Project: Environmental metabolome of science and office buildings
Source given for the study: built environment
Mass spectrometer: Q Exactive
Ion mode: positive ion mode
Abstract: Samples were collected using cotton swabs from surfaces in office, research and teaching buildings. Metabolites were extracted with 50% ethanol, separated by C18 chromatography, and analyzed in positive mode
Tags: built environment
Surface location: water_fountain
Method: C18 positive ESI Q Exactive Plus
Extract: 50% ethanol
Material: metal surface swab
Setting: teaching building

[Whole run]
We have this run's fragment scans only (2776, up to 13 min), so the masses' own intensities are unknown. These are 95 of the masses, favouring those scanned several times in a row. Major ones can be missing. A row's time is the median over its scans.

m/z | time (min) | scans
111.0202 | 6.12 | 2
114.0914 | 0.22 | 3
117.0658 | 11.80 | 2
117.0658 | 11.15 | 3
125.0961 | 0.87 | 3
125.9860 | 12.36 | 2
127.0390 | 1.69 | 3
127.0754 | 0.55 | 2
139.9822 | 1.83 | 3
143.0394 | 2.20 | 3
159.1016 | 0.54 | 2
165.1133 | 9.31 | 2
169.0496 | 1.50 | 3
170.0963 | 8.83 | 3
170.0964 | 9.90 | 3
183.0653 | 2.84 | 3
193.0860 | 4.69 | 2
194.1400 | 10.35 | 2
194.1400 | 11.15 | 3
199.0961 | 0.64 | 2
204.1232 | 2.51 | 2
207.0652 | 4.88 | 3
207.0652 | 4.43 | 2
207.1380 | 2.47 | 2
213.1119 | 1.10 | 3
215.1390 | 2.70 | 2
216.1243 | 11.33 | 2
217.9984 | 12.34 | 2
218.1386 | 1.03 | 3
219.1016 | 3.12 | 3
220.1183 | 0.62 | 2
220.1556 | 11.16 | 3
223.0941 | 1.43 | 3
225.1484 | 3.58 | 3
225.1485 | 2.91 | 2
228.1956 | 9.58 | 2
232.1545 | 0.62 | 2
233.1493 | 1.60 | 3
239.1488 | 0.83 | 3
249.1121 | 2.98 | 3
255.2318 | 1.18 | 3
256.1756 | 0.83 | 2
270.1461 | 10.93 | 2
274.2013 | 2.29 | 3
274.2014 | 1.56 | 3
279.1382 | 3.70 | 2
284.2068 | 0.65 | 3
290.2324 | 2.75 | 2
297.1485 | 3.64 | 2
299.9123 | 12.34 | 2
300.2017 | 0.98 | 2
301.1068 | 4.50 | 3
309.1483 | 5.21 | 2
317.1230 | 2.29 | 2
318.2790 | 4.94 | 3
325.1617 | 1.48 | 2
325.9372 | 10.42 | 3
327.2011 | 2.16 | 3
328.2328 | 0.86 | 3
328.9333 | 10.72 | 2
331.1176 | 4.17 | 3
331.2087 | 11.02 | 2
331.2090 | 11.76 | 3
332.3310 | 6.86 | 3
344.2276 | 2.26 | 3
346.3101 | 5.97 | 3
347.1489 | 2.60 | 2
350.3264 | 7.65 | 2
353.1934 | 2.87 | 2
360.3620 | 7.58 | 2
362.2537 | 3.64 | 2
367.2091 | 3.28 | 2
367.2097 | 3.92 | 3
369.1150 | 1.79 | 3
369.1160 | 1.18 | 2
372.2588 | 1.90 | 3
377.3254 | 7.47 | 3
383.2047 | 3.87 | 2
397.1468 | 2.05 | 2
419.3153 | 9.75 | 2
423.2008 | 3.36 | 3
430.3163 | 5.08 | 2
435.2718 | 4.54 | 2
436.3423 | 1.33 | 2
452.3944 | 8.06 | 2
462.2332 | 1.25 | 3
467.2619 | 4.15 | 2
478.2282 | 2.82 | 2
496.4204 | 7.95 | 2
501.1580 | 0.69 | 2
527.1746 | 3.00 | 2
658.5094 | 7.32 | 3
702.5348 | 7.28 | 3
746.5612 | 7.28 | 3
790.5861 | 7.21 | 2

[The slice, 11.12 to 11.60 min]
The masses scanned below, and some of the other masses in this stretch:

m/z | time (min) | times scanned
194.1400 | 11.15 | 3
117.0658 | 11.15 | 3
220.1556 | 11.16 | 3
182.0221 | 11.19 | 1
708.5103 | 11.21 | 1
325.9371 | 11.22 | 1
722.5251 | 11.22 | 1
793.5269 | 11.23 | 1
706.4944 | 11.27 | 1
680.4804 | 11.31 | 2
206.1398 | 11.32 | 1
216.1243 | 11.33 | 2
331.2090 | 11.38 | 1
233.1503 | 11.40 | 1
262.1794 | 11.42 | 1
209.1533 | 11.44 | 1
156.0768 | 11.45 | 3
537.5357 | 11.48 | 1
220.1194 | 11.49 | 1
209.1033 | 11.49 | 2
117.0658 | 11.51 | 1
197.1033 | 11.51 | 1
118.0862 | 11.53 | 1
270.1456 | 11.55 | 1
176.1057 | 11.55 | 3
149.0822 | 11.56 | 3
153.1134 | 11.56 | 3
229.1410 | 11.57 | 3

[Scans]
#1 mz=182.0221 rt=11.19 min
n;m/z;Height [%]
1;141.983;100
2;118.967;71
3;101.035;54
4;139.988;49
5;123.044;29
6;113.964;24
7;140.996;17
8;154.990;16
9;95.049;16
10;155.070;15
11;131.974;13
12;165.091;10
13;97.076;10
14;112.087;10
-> By mass alone: 101.035 C3H5N2O2+.

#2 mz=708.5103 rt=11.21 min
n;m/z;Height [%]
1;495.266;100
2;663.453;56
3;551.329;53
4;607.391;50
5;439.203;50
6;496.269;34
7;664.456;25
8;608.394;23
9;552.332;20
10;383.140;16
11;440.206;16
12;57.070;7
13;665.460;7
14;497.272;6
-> Mass differences fit C2H7N to 663.453. By mass alone: 57.070 C4H9+.

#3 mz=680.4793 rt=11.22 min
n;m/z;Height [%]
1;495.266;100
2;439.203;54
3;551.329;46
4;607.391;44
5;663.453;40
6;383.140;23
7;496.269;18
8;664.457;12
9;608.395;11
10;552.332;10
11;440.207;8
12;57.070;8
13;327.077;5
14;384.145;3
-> [M+NH4]+ of C42H63O4P, probably Tris(2,4-di-tert-butylphenyl)phosphate, CC(C)(C)c1ccc(OP(=O)(Oc2ccc(C(C)(C)C)cc2C(C)(C)C)Oc2ccc(C(C)(C)C)cc2C(C)(C)C)c(C(C)(C)C)c1. Class: Organic phosphoric acids and derivatives.
Chance of each structure for C42H63O4P [M+NH4]+:
- Tris(2,4-di-tert-butylphenyl)phosphate, CC(C)(C)c1ccc(OP(=O)(Oc2ccc(C(C)(C)C)cc2C(C)(C)C)Oc2ccc(C(C)(C)C)cc2C(C)(C)C)c(C(C)(C)C)c1: 86%
- something else: 14%
Peak formulas, by exact mass:
- 663.453 C42H64O4P+ (loss of NH3)
- 607.391 C38H56O4P+ (loss of C4H11N)
- 551.329 C34H48O4P+
- 495.266 C30H40O4P+
- 439.203 C26H32O4P+
- 383.140 C22H24O4P+
- 327.077 C18H16O4P+
- 57.070 C4H9+ (piece *C(C)(C)C)

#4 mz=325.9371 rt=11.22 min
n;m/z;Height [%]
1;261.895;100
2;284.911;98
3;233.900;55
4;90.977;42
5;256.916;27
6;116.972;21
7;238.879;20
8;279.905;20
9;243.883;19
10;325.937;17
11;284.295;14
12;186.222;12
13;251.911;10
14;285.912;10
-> Likely inorganic or metal-containing ion.

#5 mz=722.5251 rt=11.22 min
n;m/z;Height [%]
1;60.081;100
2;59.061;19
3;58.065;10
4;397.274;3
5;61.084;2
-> By mass alone: 60.081 C3H10N+, 59.061 C2H7N2+, 58.065 C3H8N+. Candidate ion formulas, none certain: C47H68N3O3+ 0.34.

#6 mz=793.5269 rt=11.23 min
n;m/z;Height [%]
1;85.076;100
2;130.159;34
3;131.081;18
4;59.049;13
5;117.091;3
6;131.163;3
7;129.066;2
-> By mass alone: 131.081 C5H11N2O2+, 130.159 C8H20N+, 85.076 C4H9N2+, 59.049 C3H7O+.

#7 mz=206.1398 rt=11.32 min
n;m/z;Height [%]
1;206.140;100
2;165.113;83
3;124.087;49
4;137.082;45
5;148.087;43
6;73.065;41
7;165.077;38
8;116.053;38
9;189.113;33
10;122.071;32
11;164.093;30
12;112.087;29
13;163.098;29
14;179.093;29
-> Ion formula probably C10H16N5+.
Peak formulas, by exact mass:
- 206.140 C10H16N5+ precursor
- 189.113 C10H13N4+ (loss of NH3)
- 165.113 C8H13N4+ (loss of C2H3N)
- 164.093 C7H10N5+ (loss of C3H6)
- 163.098 C8H11N4+ (loss of C2H5N)
- 148.087 C8H10N3+ (loss of C2H6N2)
- 137.082 C6H9N4+ (loss of C4H7N)
- 124.087 C6H10N3+ (loss of C4H6N2)
- 122.071 C6H8N3+ (loss of C4H8N2)
- 112.087 C5H10N3+ (loss of C5H6N2)

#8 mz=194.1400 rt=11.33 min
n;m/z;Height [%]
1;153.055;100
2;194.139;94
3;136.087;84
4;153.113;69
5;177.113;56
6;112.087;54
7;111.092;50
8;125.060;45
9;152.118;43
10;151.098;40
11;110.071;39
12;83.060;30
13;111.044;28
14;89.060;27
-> Ion formula probably C9H16N5+.
Peak formulas, by exact mass:
- 194.139 C9H16N5+ precursor
- 153.113 C7H13N4+ (loss of C2H3N)
- 152.118 C8H14N3+ (loss of CH2N2)
- 151.098 C7H11N4+ (loss of C2H5N)
- 136.087 C7H10N3+ (loss of C2H6N2)
- 112.087 C5H10N3+ (loss of C4H6N2)
- 111.092 C6H11N2+ (loss of C3H5N3)
- 110.071 C5H8N3+ (loss of C4H8N2)
- 83.060 C4H7N2+

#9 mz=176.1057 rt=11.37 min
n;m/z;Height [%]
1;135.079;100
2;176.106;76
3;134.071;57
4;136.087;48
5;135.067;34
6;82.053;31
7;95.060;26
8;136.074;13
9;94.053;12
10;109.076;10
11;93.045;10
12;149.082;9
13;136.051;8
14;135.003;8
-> By mass alone: 149.082 C7H9N4+, 136.087 C7H10N3+, 135.067 C6H7N4+, 134.071 C7H8N3+, 109.076 C6H9N2+.

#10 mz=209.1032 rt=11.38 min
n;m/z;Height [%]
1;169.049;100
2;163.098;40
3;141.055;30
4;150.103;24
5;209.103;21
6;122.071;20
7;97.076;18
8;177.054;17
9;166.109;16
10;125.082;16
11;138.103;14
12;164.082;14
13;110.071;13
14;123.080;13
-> Ion formula probably C9H13N4O2+. A better scan would help confirm this.
Peak formulas, by exact mass:
- 209.103 C9H13N4O2+ precursor
- 164.082 C8H10N3O+ (loss of CH3NO)
- 163.098 C8H11N4+ (loss of CH2O2)
- 150.103 C8H12N3+ (loss of CHNO2)
- 138.103 C7H12N3+ (loss of C2HNO2)
- 125.082 C5H9N4+ (loss of C4H4O2)
- 122.071 C6H8N3+ (loss of C3H5NO2)
- 110.071 C5H8N3+ (loss of C4H5NO2)
- 97.076 C5H9N2+

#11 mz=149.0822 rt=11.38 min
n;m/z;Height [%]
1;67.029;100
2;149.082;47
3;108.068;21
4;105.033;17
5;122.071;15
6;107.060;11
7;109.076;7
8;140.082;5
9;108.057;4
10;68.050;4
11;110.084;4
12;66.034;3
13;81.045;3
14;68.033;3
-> Ion C7H9N4+, likely [M+H]+ of C7H8N4; structure open.
Chance of each structure for C7H8N4 [M+H]+:
- (4,6-Dimethylpyrimidin-2-yl)cyanamide, Cc1cc(C)nc(NC#N)n1: 18%
- (2,6-dimethylpyrimidin-4-yl)cyanamide, Cc1cc(NC#N)nc(C)n1: 10%
- 5,7-dimethyl-[1,2,4]triazolo[1,5-a]pyrimidine, Cc1cc(C)n2ncnc2n1: 6%
- something else: 66%
Peak formulas, by exact mass:
- 149.082 C7H9N4+ precursor
- 122.071 C6H8N3+ (loss of HCN)
- 109.076 C6H9N2+ (loss of CN2)
- 108.068 C6H8N2+•
- 107.060 C6H7N2+ (loss of CH2N2)
- 68.050 C4H6N+ (loss of C3H3N3)
- 67.029 C3H3N2+ (loss of C4H6N2)

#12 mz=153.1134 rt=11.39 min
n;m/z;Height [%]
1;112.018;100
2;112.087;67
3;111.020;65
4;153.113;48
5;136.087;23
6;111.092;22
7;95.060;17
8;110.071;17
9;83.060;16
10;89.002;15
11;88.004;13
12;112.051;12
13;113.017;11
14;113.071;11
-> Ion formula C7H13N4+; adduct and structure open.

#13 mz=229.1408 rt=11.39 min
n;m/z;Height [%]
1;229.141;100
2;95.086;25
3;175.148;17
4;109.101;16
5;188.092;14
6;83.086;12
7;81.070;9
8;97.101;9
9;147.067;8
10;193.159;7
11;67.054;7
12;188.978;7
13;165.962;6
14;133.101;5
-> No confident match or formula.

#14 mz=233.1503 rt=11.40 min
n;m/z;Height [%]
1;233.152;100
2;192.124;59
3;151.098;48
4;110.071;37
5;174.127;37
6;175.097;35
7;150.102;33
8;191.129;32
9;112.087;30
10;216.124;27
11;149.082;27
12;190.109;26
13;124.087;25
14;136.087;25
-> Ion formula probably C11H17N6+. This ion alone may not settle the call.
Peak formulas, by exact mass:
- 233.152 C11H17N6+ precursor
- 216.124 C11H14N5+ (loss of NH3)
- 192.124 C9H14N5+ (loss of C2H3N)
- 191.129 C10H15N4+ (loss of CH2N2)
- 190.109 C9H12N5+ (loss of C2H5N)
- 175.097 C9H11N4+ (loss of C2H6N2)
- 151.098 C7H11N4+ (loss of C4H6N2)
- 150.102 C8H12N3+ (loss of C3H5N3)
- 149.082 C7H9N4+ (loss of C4H8N2)
- 136.087 C7H10N3+ (loss of C4H7N3)
- 124.087 C6H10N3+
- 112.087 C5H10N3+
- 110.071 C5H8N3+

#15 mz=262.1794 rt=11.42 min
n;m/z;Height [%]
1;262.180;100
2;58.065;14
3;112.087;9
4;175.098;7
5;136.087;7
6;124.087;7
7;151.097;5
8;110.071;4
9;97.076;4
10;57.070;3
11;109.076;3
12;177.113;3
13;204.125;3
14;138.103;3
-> Ion formula probably C16H24NO2+. A better scan would help confirm this.

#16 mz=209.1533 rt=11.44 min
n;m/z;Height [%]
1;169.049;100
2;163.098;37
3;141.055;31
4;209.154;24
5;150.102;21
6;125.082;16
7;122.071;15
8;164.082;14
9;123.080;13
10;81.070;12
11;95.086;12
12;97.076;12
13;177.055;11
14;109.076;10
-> Ion formula probably C13H21O2+. This spectrum alone may not be enough to confirm it. Some main peaks are unassigned, so the spectrum may be mixed.

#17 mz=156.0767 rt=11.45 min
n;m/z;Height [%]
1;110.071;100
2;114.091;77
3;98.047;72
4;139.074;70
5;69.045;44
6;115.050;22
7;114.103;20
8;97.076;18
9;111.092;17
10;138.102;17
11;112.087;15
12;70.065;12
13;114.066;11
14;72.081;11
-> [M+H]+ of C6H9N3O2; best candidate, uncertain: histidine, NC(Cc1c[nH]cn1)C(=O)O.
Chance of each structure for C6H9N3O2 [M+H]+:
- histidine, NC(Cc1c[nH]cn1)C(=O)O: 56%
- something else: 44%
Peak formulas, by exact mass:
- 139.074 C6H9N3O+•
- 115.050 C4H7N2O2+ (loss of C2H3N)
- 114.066 C4H8N3O+ (loss of C2H2O)
- 112.087 C5H10N3+ (loss of CO2)
- 110.071 C5H8N3+ (loss of CH2O2)
- 97.076 C5H9N2+ (loss of CHNO2)
- 72.081 C4H10N+ (loss of C2N2O2)
- 70.065 C4H8N+ (loss of C2H2N2O2)
- 69.045 C3H5N2+ (loss of C3H5NO2)

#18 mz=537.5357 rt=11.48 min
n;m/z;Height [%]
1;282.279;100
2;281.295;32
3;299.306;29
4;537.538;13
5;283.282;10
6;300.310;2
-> Tentatively N-[2-(hexadecanoylamino)ethyl]hexadecanamide, CCCCCCCCCCCCCCCC(=O)NCCNC(=O)CCCCCCCCCCCCCCC or a related isomer (C34H68N2O2, [M+H]+). Class: Fatty Acyls.
Peak formulas, by exact mass:
- 537.538 C34H69N2O2+ precursor
- 299.306 C18H39N2O+
- 282.279 C18H36NO+
- 281.295 C18H37N2+

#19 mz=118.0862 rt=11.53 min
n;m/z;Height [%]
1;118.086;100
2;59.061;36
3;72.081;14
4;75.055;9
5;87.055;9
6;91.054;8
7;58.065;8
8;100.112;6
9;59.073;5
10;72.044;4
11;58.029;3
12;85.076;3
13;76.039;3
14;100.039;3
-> Ion formula C5H12NO2+; adduct and structure open.

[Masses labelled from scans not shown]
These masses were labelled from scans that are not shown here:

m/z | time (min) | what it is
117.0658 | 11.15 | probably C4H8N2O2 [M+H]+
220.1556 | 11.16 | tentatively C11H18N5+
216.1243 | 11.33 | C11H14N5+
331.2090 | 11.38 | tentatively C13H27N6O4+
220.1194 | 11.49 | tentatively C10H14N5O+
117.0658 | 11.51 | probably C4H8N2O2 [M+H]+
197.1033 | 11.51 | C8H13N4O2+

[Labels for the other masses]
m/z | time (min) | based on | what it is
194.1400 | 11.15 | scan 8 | tentatively C9H16N5+
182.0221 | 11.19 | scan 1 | not assigned
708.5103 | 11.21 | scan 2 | not assigned
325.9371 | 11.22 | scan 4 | probably an inorganic or metal-containing ion
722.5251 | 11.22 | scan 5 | not assigned
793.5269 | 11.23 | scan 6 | not assigned
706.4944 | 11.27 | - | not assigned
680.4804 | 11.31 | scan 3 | likely Tris(2,4-di-tert-butylphenyl)phosphate, C42H63O4P [M+NH4]+, usually a lab contaminant
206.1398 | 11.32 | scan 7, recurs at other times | tentatively C10H16N5+ (perhaps background, or a peak's tail)
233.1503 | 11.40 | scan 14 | tentatively C11H17N6+
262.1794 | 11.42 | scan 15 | tentatively C16H24NO2+
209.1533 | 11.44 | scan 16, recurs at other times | tentatively C13H21O2+ (the spectrum may be mixed) (perhaps background, or a peak's tail)
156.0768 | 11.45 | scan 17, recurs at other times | tentatively histidine, C6H9N3O2 [M+H]+ (perhaps background, or a peak's tail)
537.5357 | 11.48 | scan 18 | tentatively N-[2-(hexadecanoylamino)ethyl]hexadecanamide or an isomer, C34H68N2O2 [M+H]+, usually a lab contaminant
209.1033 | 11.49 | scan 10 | tentatively C9H13N4O2+
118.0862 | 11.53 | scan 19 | probably C5H12NO2+
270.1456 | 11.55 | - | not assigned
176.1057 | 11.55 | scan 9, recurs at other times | not assigned (perhaps background, or a peak's tail)
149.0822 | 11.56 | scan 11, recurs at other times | probably C7H8N4 [M+H]+ (perhaps background, or a peak's tail)
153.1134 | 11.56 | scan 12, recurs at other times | probably C7H13N4+ (perhaps background, or a peak's tail)
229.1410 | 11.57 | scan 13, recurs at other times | not assigned (perhaps background, or a peak's tail)